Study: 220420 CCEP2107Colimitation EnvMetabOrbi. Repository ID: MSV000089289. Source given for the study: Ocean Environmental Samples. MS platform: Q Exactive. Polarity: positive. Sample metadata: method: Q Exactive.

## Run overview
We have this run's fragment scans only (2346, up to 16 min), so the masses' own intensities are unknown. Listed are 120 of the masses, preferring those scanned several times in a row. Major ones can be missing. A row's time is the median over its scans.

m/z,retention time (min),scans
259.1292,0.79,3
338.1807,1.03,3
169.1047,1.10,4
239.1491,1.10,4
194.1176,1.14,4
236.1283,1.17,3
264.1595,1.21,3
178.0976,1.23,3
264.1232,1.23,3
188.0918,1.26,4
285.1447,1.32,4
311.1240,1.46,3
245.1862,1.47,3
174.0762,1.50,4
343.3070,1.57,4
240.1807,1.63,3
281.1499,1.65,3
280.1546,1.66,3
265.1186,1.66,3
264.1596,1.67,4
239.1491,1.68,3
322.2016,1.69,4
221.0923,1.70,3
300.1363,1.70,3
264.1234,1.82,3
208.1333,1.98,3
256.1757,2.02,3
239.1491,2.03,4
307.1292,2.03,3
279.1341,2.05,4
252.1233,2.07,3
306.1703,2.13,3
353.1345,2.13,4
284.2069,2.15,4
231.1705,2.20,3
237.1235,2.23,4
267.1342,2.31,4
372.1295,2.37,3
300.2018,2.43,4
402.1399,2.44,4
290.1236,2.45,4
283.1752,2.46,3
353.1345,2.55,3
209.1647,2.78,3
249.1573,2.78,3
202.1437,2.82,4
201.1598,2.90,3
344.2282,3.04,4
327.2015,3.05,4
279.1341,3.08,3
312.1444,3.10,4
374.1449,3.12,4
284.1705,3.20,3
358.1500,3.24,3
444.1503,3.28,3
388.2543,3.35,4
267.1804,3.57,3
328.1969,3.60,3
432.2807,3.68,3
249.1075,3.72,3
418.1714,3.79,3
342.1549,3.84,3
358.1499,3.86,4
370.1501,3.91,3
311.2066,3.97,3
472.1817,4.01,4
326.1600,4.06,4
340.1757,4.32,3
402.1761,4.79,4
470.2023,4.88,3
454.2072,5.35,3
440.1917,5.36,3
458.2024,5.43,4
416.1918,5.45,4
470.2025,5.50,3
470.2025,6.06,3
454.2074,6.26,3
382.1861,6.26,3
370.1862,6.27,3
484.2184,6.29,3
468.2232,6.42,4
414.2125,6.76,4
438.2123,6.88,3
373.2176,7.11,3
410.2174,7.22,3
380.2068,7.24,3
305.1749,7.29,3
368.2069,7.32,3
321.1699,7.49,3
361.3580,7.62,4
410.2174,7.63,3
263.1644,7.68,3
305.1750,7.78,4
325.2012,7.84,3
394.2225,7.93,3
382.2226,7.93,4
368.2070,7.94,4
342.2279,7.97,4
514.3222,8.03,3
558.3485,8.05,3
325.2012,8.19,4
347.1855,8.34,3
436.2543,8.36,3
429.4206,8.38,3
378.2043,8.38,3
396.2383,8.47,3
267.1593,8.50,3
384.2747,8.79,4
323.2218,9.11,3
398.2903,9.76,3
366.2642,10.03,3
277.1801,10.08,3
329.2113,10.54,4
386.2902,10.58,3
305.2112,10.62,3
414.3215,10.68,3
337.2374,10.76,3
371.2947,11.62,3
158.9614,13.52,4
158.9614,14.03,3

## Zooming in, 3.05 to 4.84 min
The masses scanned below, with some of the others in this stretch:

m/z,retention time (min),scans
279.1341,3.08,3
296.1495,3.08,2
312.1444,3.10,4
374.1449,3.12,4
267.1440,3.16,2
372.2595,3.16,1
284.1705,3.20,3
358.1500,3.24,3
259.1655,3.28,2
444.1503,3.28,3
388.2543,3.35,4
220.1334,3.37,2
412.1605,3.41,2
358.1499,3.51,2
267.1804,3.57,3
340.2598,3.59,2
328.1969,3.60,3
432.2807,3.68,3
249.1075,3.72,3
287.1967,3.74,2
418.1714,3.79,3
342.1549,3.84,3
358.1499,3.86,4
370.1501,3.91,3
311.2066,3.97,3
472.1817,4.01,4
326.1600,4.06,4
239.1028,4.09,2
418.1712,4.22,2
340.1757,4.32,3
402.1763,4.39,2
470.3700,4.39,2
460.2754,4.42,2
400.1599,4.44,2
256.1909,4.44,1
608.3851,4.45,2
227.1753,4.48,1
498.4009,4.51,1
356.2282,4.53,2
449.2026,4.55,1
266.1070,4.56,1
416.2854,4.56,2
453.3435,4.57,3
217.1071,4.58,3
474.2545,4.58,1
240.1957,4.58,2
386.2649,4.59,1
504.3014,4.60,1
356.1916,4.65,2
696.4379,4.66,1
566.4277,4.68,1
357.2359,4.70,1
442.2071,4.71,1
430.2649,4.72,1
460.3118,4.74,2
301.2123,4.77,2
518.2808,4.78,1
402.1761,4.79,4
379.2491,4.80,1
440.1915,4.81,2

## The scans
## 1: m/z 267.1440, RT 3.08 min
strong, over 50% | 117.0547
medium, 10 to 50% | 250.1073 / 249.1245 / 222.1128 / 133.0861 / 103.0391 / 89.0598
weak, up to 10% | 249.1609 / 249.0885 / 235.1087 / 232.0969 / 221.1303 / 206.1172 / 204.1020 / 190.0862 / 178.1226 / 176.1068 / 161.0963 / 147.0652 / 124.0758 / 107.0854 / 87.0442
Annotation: Small ions: 133.0861 C6H13O3+, 117.0547 C5H9O3+, 103.0391 C4H7O3+, 89.0598 C4H9O2+, 87.0442 C4H7O2+. Ranked ion formulas (unconfirmed): C11H23O7+, score 0.32.

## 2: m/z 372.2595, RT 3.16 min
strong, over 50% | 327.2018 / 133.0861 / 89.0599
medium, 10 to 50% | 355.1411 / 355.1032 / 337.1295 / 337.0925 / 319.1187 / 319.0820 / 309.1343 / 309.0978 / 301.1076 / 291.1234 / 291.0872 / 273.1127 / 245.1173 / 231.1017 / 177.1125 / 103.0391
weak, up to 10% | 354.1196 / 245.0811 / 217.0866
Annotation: C16H38NO8+; most likely C16H34O8 as [M+NH4]+. No structure assigned. Class: Organooxygen compounds. This scan alone may not settle the call.
Fragment ions:
- m/z 327.2018 C14H31O8+ (loss of C2H7N)
- m/z 177.1125 C8H17O4+
- m/z 133.0861 C6H13O3+
- m/z 103.0391 C4H7O3+
- m/z 89.0599 C4H9O2+

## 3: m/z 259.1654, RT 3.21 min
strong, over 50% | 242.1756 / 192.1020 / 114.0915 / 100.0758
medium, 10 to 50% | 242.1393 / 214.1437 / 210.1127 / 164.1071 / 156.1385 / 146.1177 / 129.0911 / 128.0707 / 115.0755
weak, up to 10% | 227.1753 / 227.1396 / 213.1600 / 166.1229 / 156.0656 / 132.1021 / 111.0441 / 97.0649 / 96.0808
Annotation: C12H23N2O4+; most likely C12H22N2O4 as [M+H]+. No structure assigned.
Fragment ions:
- m/z 242.1393 C12H20NO4+ (loss of NH3)
- m/z 227.1396 C11H19N2O3+ (loss of CH4O)
- m/z 214.1437 C11H20NO3+ (loss of CH3NO)
- m/z 213.1600 C11H21N2O2+ (loss of CH2O2)
- m/z 210.1127 C11H16NO3+
- m/z 192.1020 C11H14NO2+
- m/z 166.1229 C10H16NO+ (loss of C2H7NO3)
- m/z 164.1071 C10H14NO+
- m/z 156.1385 C9H18NO+ (loss of C3H5NO3)
- m/z 156.0656 C7H10NO3+ (loss of C5H13NO)
- m/z 146.1177 C7H16NO2+ (loss of C5H7NO2)
- m/z 132.1021 C6H14NO2+ (loss of C6H9NO2)
- m/z 129.0911 C7H13O2+ (loss of C5H10N2O2)
- m/z 128.0707 C6H10NO2+ (loss of C6H13NO2)
- m/z 115.0755 C6H11O2+ (loss of C6H12N2O2)
- m/z 114.0915 C6H12NO+ (loss of C6H11NO3)
- m/z 111.0441 C6H7O2+ (loss of C6H16N2O2)
- m/z 100.0758 C5H10NO+ (loss of C7H13NO3)
- m/z 97.0649 C6H9O+ (loss of C6H14N2O3)
- m/z 96.0808 C6H10N+ (loss of C6H13NO4)

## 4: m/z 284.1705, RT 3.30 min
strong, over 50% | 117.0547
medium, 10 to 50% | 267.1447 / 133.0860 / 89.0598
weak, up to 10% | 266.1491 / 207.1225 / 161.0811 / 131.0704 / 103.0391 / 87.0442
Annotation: [M+NH4]+ of C11H22O7; best candidate, uncertain: COC(=O)COCCOCCOCCOCCO. Class: Carboxylic acids and derivatives.
Structure candidates for C11H22O7 [M+NH4]+, most likely first:
- COC(=O)COCCOCCOCCOCCO (69%)
- something else (31%)
Fragment ions:
- m/z 267.1447 C11H23O7+ (loss of NH3)
- m/z 133.0860 C6H13O3+ (loss of C5H13NO4)
- m/z 117.0547 C5H9O3+
- m/z 89.0598 C4H9O2+ (loss of C7H17NO5)

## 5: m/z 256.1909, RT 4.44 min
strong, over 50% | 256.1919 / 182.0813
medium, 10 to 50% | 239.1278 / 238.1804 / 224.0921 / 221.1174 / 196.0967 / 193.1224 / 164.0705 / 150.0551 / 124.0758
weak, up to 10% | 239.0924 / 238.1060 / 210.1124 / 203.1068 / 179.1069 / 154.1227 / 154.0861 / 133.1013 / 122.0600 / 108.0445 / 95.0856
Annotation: Best ion formula, uncertain: C14H26NO3+.

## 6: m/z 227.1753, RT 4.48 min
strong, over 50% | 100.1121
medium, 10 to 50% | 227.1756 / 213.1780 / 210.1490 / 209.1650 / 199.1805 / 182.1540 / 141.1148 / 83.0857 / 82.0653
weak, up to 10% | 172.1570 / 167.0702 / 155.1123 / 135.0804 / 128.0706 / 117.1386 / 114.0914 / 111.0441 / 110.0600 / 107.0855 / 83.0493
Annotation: C12H23N2O2+; most likely C12H22N2O2 as [M+H]+. No structure assigned.
Structure candidates for C12H22N2O2 [M+H]+, most likely first:
- 1,8-diazacyclotetradecane-2,7-dione, O=C1CCCCC(=O)NCCCCCCN1 (42%)
- something else (58%)
Fragment ions:
- m/z 227.1756 C12H23N2O2+ (precursor)
- m/z 210.1490 C12H20NO2+ (loss of NH3)
- m/z 209.1650 C12H21N2O+ (loss of H2O)
- m/z 199.1805 C11H23N2O+ (loss of CO)
- m/z 182.1540 C11H20NO+ (loss of CH3NO)
- m/z 128.0706 C6H10NO2+ (loss of C6H13N)
- m/z 117.1386 C6H17N2+ (loss of C6H6O2)
- m/z 111.0441 C6H7O2+ (loss of C6H16N2)
- m/z 110.0600 C6H8NO+ (loss of C6H15NO)
- m/z 100.1121 C6H14N+ (loss of C6H9NO2)
- m/z 83.0857 C6H11+ (loss of C6H12N2O2)
- m/z 83.0493 C5H7O+ (loss of C7H16N2O)
- m/z 82.0653 C5H8N+ (loss of C7H15NO2)

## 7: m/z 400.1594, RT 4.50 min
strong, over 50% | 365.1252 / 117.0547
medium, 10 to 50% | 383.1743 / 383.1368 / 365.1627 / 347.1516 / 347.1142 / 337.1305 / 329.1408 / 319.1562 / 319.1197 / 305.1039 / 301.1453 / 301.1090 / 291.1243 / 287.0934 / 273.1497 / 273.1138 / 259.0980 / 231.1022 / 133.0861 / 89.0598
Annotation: Best ion formula, uncertain: C18H26NO9+. This scan alone may not settle the call.

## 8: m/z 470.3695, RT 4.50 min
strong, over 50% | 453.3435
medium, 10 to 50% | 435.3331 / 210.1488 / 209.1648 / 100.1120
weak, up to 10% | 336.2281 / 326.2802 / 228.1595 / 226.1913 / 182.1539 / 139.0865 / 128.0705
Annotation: [M+NH4]+ of C24H44N4O4; best candidate, uncertain: O=C1CCCCC(=O)NCCCCCCNC(=O)CCCCC(=O)NCCCCCCN1. Class: Lactams.
Structure candidates for C24H44N4O4 [M+NH4]+, most likely first:
- O=C1CCCCC(=O)NCCCCCCNC(=O)CCCCC(=O)NCCCCCCN1 (68%)
- something else (32%)
Fragment ions:
- m/z 453.3435 C24H45N4O4+ (loss of NH3)
- m/z 435.3331 C24H43N4O3+ (loss of H2O + NH3)
- m/z 226.1913 C12H24N3O+
- m/z 210.1488 C12H20NO2+
- m/z 209.1648 C12H21N2O+
- m/z 182.1539 C11H20NO+
- m/z 100.1120 C6H14N+

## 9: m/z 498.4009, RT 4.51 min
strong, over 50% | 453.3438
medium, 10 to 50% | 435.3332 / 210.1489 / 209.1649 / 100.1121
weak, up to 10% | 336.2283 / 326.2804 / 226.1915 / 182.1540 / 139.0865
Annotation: Best ion formula, uncertain: C25H56NO8+. The call may need more than this one scan.
Structure candidates for C25H52O8 [M+NH4]+, most likely first:
- CCCCCCCCCCCOCCOCCOCCOCCOCCOCCOCCO (41%)
- something else (59%)
Fragment ions:
- m/z 453.3438 C23H49O8+ (loss of C2H7N)
- m/z 435.3332 C23H47O7+
- m/z 210.1489 C12H20NO2+
- m/z 182.1540 C11H20NO+

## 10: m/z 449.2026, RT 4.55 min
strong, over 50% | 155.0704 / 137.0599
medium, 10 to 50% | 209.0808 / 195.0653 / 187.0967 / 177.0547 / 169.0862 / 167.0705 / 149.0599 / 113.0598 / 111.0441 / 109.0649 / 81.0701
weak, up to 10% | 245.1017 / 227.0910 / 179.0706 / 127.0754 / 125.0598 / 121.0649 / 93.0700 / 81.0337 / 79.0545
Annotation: C20H33O11+; most likely C20H32O11 as [M+H]+. No structure assigned.
Fragment ions:
- m/z 245.1017 C11H17O6+
- m/z 227.0910 C11H15O5+
- m/z 209.0808 C11H13O4+
- m/z 195.0653 C10H11O4+
- m/z 187.0967 C9H15O4+
- m/z 179.0706 C10H11O3+
- m/z 177.0547 C10H9O3+
- m/z 169.0862 C9H13O3+
- m/z 167.0705 C9H11O3+
- m/z 155.0704 C8H11O3+
- m/z 149.0599 C9H9O2+
- m/z 137.0599 C8H9O2+
- m/z 127.0754 C7H11O2+
- m/z 125.0598 C7H9O2+
- m/z 121.0649 C8H9O+
- m/z 113.0598 C6H9O2+
- m/z 111.0441 C6H7O2+
- m/z 109.0649 C7H9O+
- m/z 93.0700 C7H9+
- m/z 81.0701 C6H9+
- m/z 81.0337 C5H5O+
- m/z 79.0545 C6H7+

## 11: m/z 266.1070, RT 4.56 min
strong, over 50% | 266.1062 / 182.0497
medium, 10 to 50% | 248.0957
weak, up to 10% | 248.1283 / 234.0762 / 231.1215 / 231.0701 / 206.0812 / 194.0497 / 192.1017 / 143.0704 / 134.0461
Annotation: [M+H]+ of C11H15N5OS, probably CSc1nc(NCC=C(C)CO)c2[nH]cnc2n1. Class: Imidazopyrimidines.
Structure candidates for C11H15N5OS [M+H]+, most likely first:
- CSc1nc(NCC=C(C)CO)c2[nH]cnc2n1 (79%)
- something else (21%)
Fragment ions:
- m/z 266.1062 C11H16N5OS+ (precursor)
- m/z 231.0701 C11H11N4S+ (loss of H2O + NH3)
- m/z 182.0497 C6H8N5S+ (*Nc1nc(SC)nc2nc[nH]c12)

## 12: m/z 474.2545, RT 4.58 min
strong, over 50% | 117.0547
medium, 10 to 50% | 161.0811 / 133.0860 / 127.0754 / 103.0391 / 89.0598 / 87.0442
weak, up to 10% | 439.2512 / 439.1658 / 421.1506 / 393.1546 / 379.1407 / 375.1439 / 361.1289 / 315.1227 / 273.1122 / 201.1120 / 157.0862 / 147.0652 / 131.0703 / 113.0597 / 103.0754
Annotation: [M+NH4]+ of C19H36O12; a weak lead is COC(=O)COCCOCCOCCOCCOCCOCCOCCOCC(=O)O or something close to it. Class: Carboxylic acids and derivatives.
Structure candidates for C19H36O12 [M+NH4]+, most likely first:
- COC(=O)COCCOCCOCCOCCOCCOCCOCCOCC(=O)O (21%)
- something else (79%)
Fragment ions:
- m/z 161.0811 C7H13O4+
- m/z 157.0862 C8H13O3+
- m/z 147.0652 C6H11O4+
- m/z 133.0860 C6H13O3+
- m/z 127.0754 C7H11O2+
- m/z 117.0547 C5H9O3+
- m/z 103.0754 C5H11O2+
- m/z 103.0391 C4H7O3+
- m/z 89.0598 C4H9O2+
- m/z 87.0442 C4H7O2+

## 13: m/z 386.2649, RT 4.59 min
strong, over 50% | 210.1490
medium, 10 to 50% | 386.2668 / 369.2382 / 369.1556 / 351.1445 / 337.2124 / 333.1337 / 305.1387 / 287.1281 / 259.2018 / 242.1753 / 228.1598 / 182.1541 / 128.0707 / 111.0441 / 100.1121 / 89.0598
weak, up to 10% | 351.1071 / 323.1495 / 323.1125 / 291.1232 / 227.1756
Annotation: C19H36N3O5+; most likely C19H35N3O5 as [M+H]+. No structure assigned.
Fragment ions:
- m/z 386.2668 C19H36N3O5+ (precursor)
- m/z 369.2382 C19H33N2O5+ (loss of NH3)
- m/z 337.2124 C18H29N2O4+
- m/z 259.2018 C13H27N2O3+ (loss of C6H9NO2)
- m/z 242.1753 C13H24NO3+ (loss of C6H12N2O2)
- m/z 228.1598 C12H22NO3+ (loss of C7H14N2O2)
- m/z 227.1756 C12H23N2O2+ (loss of C7H13NO3)
- m/z 210.1490 C12H20NO2+ (loss of C7H16N2O3)
- m/z 182.1541 C11H20NO+
- m/z 128.0707 C6H10NO2+
- m/z 111.0441 C6H7O2+
- m/z 100.1121 C6H14N+

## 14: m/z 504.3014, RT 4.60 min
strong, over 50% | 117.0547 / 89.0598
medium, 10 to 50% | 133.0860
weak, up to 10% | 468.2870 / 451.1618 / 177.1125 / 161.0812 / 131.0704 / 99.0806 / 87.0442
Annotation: [M+NH4]+ of C21H42O12, probably COC(=O)COCCOCCOCCOCCOCCOCCOCCOCCOCCO. Class: Carboxylic acids and derivatives.
Structure candidates for C21H42O12 [M+NH4]+, most likely first:
- COC(=O)COCCOCCOCCOCCOCCOCCOCCOCCOCCO (77%)
- something else (23%)
Fragment ions:
- m/z 177.1125 C8H17O4+ (*CCOCCOCCOCCO)
- m/z 161.0812 C7H13O4+
- m/z 133.0860 C6H13O3+ (*CCOCCOCCO)
- m/z 117.0547 C5H9O3+
- m/z 89.0598 C4H9O2+ (*CCOCCO)
- m/z 87.0442 C4H7O2+

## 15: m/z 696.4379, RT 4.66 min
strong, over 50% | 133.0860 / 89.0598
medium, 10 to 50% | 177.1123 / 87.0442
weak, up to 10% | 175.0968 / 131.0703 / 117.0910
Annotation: [M+NH4]+ of C30H62O16, probably HO-PEG15-OH, OCCOCCOCCOCCOCCOCCOCCOCCOCCOCCOCCOCCOCCOCCOCCO. Class: Organooxygen compounds.
Structure candidates for C30H62O16 [M+NH4]+, most likely first:
- HO-PEG15-OH, OCCOCCOCCOCCOCCOCCOCCOCCOCCOCCOCCOCCOCCOCCOCCO (89%)
- something else (11%)
Fragment ions:
- m/z 177.1123 C8H17O4+ (*CCOCCOCCOCCO)
- m/z 133.0860 C6H13O3+ (*CCOCCOCCO)
- m/z 131.0703 C6H11O3+
- m/z 89.0598 C4H9O2+ (*CCOCCO)
- m/z 87.0442 C4H7O2+

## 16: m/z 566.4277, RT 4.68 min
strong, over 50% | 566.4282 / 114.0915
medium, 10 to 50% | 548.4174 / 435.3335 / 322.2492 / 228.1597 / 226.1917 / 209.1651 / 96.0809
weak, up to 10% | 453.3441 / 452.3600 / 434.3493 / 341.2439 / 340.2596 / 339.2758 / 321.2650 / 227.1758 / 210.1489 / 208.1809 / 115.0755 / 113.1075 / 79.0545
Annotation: [M+H]+ of C30H55N5O5; best candidate, uncertain: O=C1CCCCCNC(=O)CCCCCNC(=O)CCCCCNC(=O)CCCCCNC(=O)CCCCCN1.
Structure candidates for C30H55N5O5 [M+H]+, most likely first:
- O=C1CCCCCNC(=O)CCCCCNC(=O)CCCCCNC(=O)CCCCCNC(=O)CCCCCN1 (58%)
- something else (42%)
Fragment ions:
- m/z 566.4282 C30H56N5O5+ (precursor)
- m/z 548.4174 C30H54N5O4+ (loss of H2O)
- m/z 453.3441 C24H45N4O4+ (loss of C6H11NO)
- m/z 435.3335 C24H43N4O3+ (loss of C6H13NO2)
- m/z 341.2439 C18H33N2O4+
- m/z 340.2596 C18H34N3O3+
- m/z 339.2758 C18H35N4O2+
- m/z 322.2492 C18H32N3O2+
- m/z 321.2650 C18H33N4O+
- m/z 228.1597 C12H22NO3+
- m/z 227.1758 C12H23N2O2+
- m/z 226.1917 C12H24N3O+
- m/z 209.1651 C12H21N2O+
- m/z 208.1809 C12H22N3+
- m/z 114.0915 C6H12NO+
- m/z 113.1075 C6H13N2+
- m/z 96.0809 C6H10N+

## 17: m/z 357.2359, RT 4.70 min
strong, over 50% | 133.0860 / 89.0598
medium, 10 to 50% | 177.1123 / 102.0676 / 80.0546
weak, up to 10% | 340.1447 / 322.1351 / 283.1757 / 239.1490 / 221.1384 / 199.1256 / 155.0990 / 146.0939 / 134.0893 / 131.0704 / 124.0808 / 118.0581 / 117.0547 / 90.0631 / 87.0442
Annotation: Small ions: 133.0860 C6H13O3+, 117.0547 C5H9O3+, 89.0598 C4H9O2+, 87.0442 C4H7O2+.

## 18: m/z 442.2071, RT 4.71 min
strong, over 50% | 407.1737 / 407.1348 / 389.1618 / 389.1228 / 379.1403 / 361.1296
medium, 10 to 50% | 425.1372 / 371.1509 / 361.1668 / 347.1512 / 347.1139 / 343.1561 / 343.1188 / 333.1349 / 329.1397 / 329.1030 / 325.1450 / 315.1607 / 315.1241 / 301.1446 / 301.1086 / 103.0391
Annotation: C21H32NO9+; most likely C21H28O9 as [M+NH4]+. No structure assigned.

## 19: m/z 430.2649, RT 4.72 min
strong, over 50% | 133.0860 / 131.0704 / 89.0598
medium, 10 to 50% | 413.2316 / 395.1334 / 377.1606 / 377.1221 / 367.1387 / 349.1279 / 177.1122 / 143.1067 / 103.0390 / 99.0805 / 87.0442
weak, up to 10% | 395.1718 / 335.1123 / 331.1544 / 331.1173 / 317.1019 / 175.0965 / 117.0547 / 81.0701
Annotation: C18H40NO10+; most likely C18H36O10 as [M+NH4]+. No structure assigned. This scan alone may not settle the call.
Fragment ions:
- m/z 177.1122 C8H17O4+
- m/z 175.0965 C8H15O4+
- m/z 143.1067 C8H15O2+
- m/z 133.0860 C6H13O3+
- m/z 131.0704 C6H11O3+
- m/z 117.0547 C5H9O3+
- m/z 103.0390 C4H7O3+
- m/z 99.0805 C6H11O+
- m/z 89.0598 C4H9O2+
- m/z 87.0442 C4H7O2+
- m/z 81.0701 C6H9+

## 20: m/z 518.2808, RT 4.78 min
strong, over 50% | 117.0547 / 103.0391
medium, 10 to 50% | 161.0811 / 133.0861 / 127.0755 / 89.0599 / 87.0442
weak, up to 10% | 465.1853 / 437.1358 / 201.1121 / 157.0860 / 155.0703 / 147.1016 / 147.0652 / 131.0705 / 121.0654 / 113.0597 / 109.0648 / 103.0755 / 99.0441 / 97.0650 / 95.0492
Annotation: [M+NH4]+ of C21H40O13; best candidate, uncertain: COC(=O)COCCOCCOCCOCCOCCOCCOCCOCCOCC(=O)O. Class: Carboxylic acids and derivatives.
Structure candidates for C21H40O13 [M+NH4]+, most likely first:
- COC(=O)COCCOCCOCCOCCOCCOCCOCCOCCOCC(=O)O (64%)
- something else (36%)
Fragment ions:
- m/z 161.0811 C7H13O4+
- m/z 157.0860 C8H13O3+
- m/z 147.0652 C6H11O4+
- m/z 133.0861 C6H13O3+
- m/z 127.0755 C7H11O2+
- m/z 117.0547 C5H9O3+
- m/z 103.0755 C5H11O2+
- m/z 103.0391 C4H7O3+
- m/z 89.0599 C4H9O2+
- m/z 87.0442 C4H7O2+

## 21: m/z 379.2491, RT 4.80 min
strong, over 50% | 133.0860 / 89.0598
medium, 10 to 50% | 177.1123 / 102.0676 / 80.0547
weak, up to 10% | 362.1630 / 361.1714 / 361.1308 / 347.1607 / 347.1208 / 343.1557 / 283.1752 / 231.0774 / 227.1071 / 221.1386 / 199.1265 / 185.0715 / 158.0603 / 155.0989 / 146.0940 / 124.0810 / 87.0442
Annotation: Best ion formula, uncertain: C22H35O5+.
Fragment ions:
- m/z 87.0442 C4H7O2+

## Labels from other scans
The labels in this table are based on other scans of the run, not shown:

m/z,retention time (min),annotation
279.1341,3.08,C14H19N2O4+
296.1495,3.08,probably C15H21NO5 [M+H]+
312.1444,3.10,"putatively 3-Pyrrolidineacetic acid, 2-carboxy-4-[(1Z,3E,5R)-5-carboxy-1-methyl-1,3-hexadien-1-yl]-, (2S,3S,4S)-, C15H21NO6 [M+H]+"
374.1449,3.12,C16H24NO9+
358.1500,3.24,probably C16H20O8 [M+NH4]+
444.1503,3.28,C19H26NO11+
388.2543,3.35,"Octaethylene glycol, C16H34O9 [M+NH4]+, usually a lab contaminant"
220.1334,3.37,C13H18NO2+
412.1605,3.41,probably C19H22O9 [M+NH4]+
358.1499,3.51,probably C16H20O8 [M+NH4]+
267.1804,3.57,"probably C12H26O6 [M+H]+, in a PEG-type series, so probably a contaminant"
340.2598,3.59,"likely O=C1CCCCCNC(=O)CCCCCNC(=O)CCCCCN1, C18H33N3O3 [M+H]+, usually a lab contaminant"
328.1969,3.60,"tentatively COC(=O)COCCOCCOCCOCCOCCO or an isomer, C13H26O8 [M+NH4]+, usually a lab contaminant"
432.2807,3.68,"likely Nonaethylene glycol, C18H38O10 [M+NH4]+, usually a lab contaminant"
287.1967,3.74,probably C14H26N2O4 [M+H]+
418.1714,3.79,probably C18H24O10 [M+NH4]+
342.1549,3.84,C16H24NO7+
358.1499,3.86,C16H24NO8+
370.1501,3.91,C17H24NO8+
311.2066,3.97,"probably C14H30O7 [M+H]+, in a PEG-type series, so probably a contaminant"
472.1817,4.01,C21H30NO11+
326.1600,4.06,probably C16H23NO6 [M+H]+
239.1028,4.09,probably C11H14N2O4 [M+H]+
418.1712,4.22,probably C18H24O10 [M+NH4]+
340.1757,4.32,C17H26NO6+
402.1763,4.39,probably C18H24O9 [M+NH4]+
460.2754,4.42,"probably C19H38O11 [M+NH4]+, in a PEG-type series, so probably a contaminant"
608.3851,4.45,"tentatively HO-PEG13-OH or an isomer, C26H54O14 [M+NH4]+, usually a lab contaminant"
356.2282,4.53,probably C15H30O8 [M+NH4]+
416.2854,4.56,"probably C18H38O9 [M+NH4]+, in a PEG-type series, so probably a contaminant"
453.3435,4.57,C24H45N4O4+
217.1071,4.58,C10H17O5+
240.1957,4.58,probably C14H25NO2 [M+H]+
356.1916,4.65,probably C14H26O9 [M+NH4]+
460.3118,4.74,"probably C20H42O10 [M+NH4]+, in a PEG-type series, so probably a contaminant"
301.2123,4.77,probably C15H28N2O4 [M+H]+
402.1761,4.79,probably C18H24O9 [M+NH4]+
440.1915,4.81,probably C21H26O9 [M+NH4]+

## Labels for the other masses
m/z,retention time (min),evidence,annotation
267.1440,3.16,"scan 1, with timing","probably [M+H]+ of the molecule that gives 284.1705 (tentatively COC(=O)COCCOCCOCCOCCO), usually a lab contaminant"
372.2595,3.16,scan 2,probably C16H34O8 [M+NH4]+
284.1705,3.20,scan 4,"tentatively COC(=O)COCCOCCOCCOCCO, C11H22O7 [M+NH4]+, usually a lab contaminant"
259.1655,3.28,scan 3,probably C12H22N2O4 [M+H]+
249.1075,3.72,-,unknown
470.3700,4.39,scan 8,"tentatively O=C1CCCCC(=O)NCCCCCCNC(=O)CCCCC(=O)NCCCCCCN1, C24H44N4O4 [M+NH4]+, usually a lab contaminant"
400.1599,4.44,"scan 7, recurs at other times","tentatively C18H26NO9+ (perhaps background, or a peak's tail)"
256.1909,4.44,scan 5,tentatively C14H26NO3+
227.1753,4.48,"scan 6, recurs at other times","probably C12H22N2O2 [M+H]+ (perhaps background, or a peak's tail)"
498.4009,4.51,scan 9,tentatively C25H56NO8+
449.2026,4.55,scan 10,probably C20H32O11 [M+H]+
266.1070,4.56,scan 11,"likely CSc1nc(NCC=C(C)CO)c2[nH]cnc2n1, C11H15N5OS [M+H]+"
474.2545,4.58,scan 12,"tentatively COC(=O)COCCOCCOCCOCCOCCOCCOCCOCC(=O)O or an isomer, C19H36O12 [M+NH4]+, usually a lab contaminant"
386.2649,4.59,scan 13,probably C19H35N3O5 [M+H]+
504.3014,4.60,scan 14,"likely COC(=O)COCCOCCOCCOCCOCCOCCOCCOCCOCCO, C21H42O12 [M+NH4]+, usually a lab contaminant"
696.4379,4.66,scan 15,"likely HO-PEG15-OH, C30H62O16 [M+NH4]+, usually a lab contaminant"
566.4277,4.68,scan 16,"tentatively O=C1CCCCCNC(=O)CCCCCNC(=O)CCCCCNC(=O)CCCCCNC(=O)CCCCCN1, C30H55N5O5 [M+H]+, usually a lab contaminant"
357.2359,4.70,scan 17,unknown
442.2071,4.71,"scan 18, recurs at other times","probably C21H28O9 [M+NH4]+ (perhaps background, or a peak's tail)"
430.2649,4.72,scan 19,"probably C18H36O10 [M+NH4]+, in a PEG-type series, so probably a contaminant"
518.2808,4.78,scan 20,"tentatively COC(=O)COCCOCCOCCOCCOCCOCCOCCOCCOCC(=O)O, C21H40O13 [M+NH4]+, usually a lab contaminant"
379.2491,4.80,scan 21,tentatively C22H35O5+

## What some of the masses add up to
- At 3.20 min, 2 masses probably come from one molecule, tentatively COC(=O)COCCOCCOCCOCCO (C11H22O7), usually a lab contaminant: 284.1705 [M+NH4]+ and 267.1440 [M+H]+.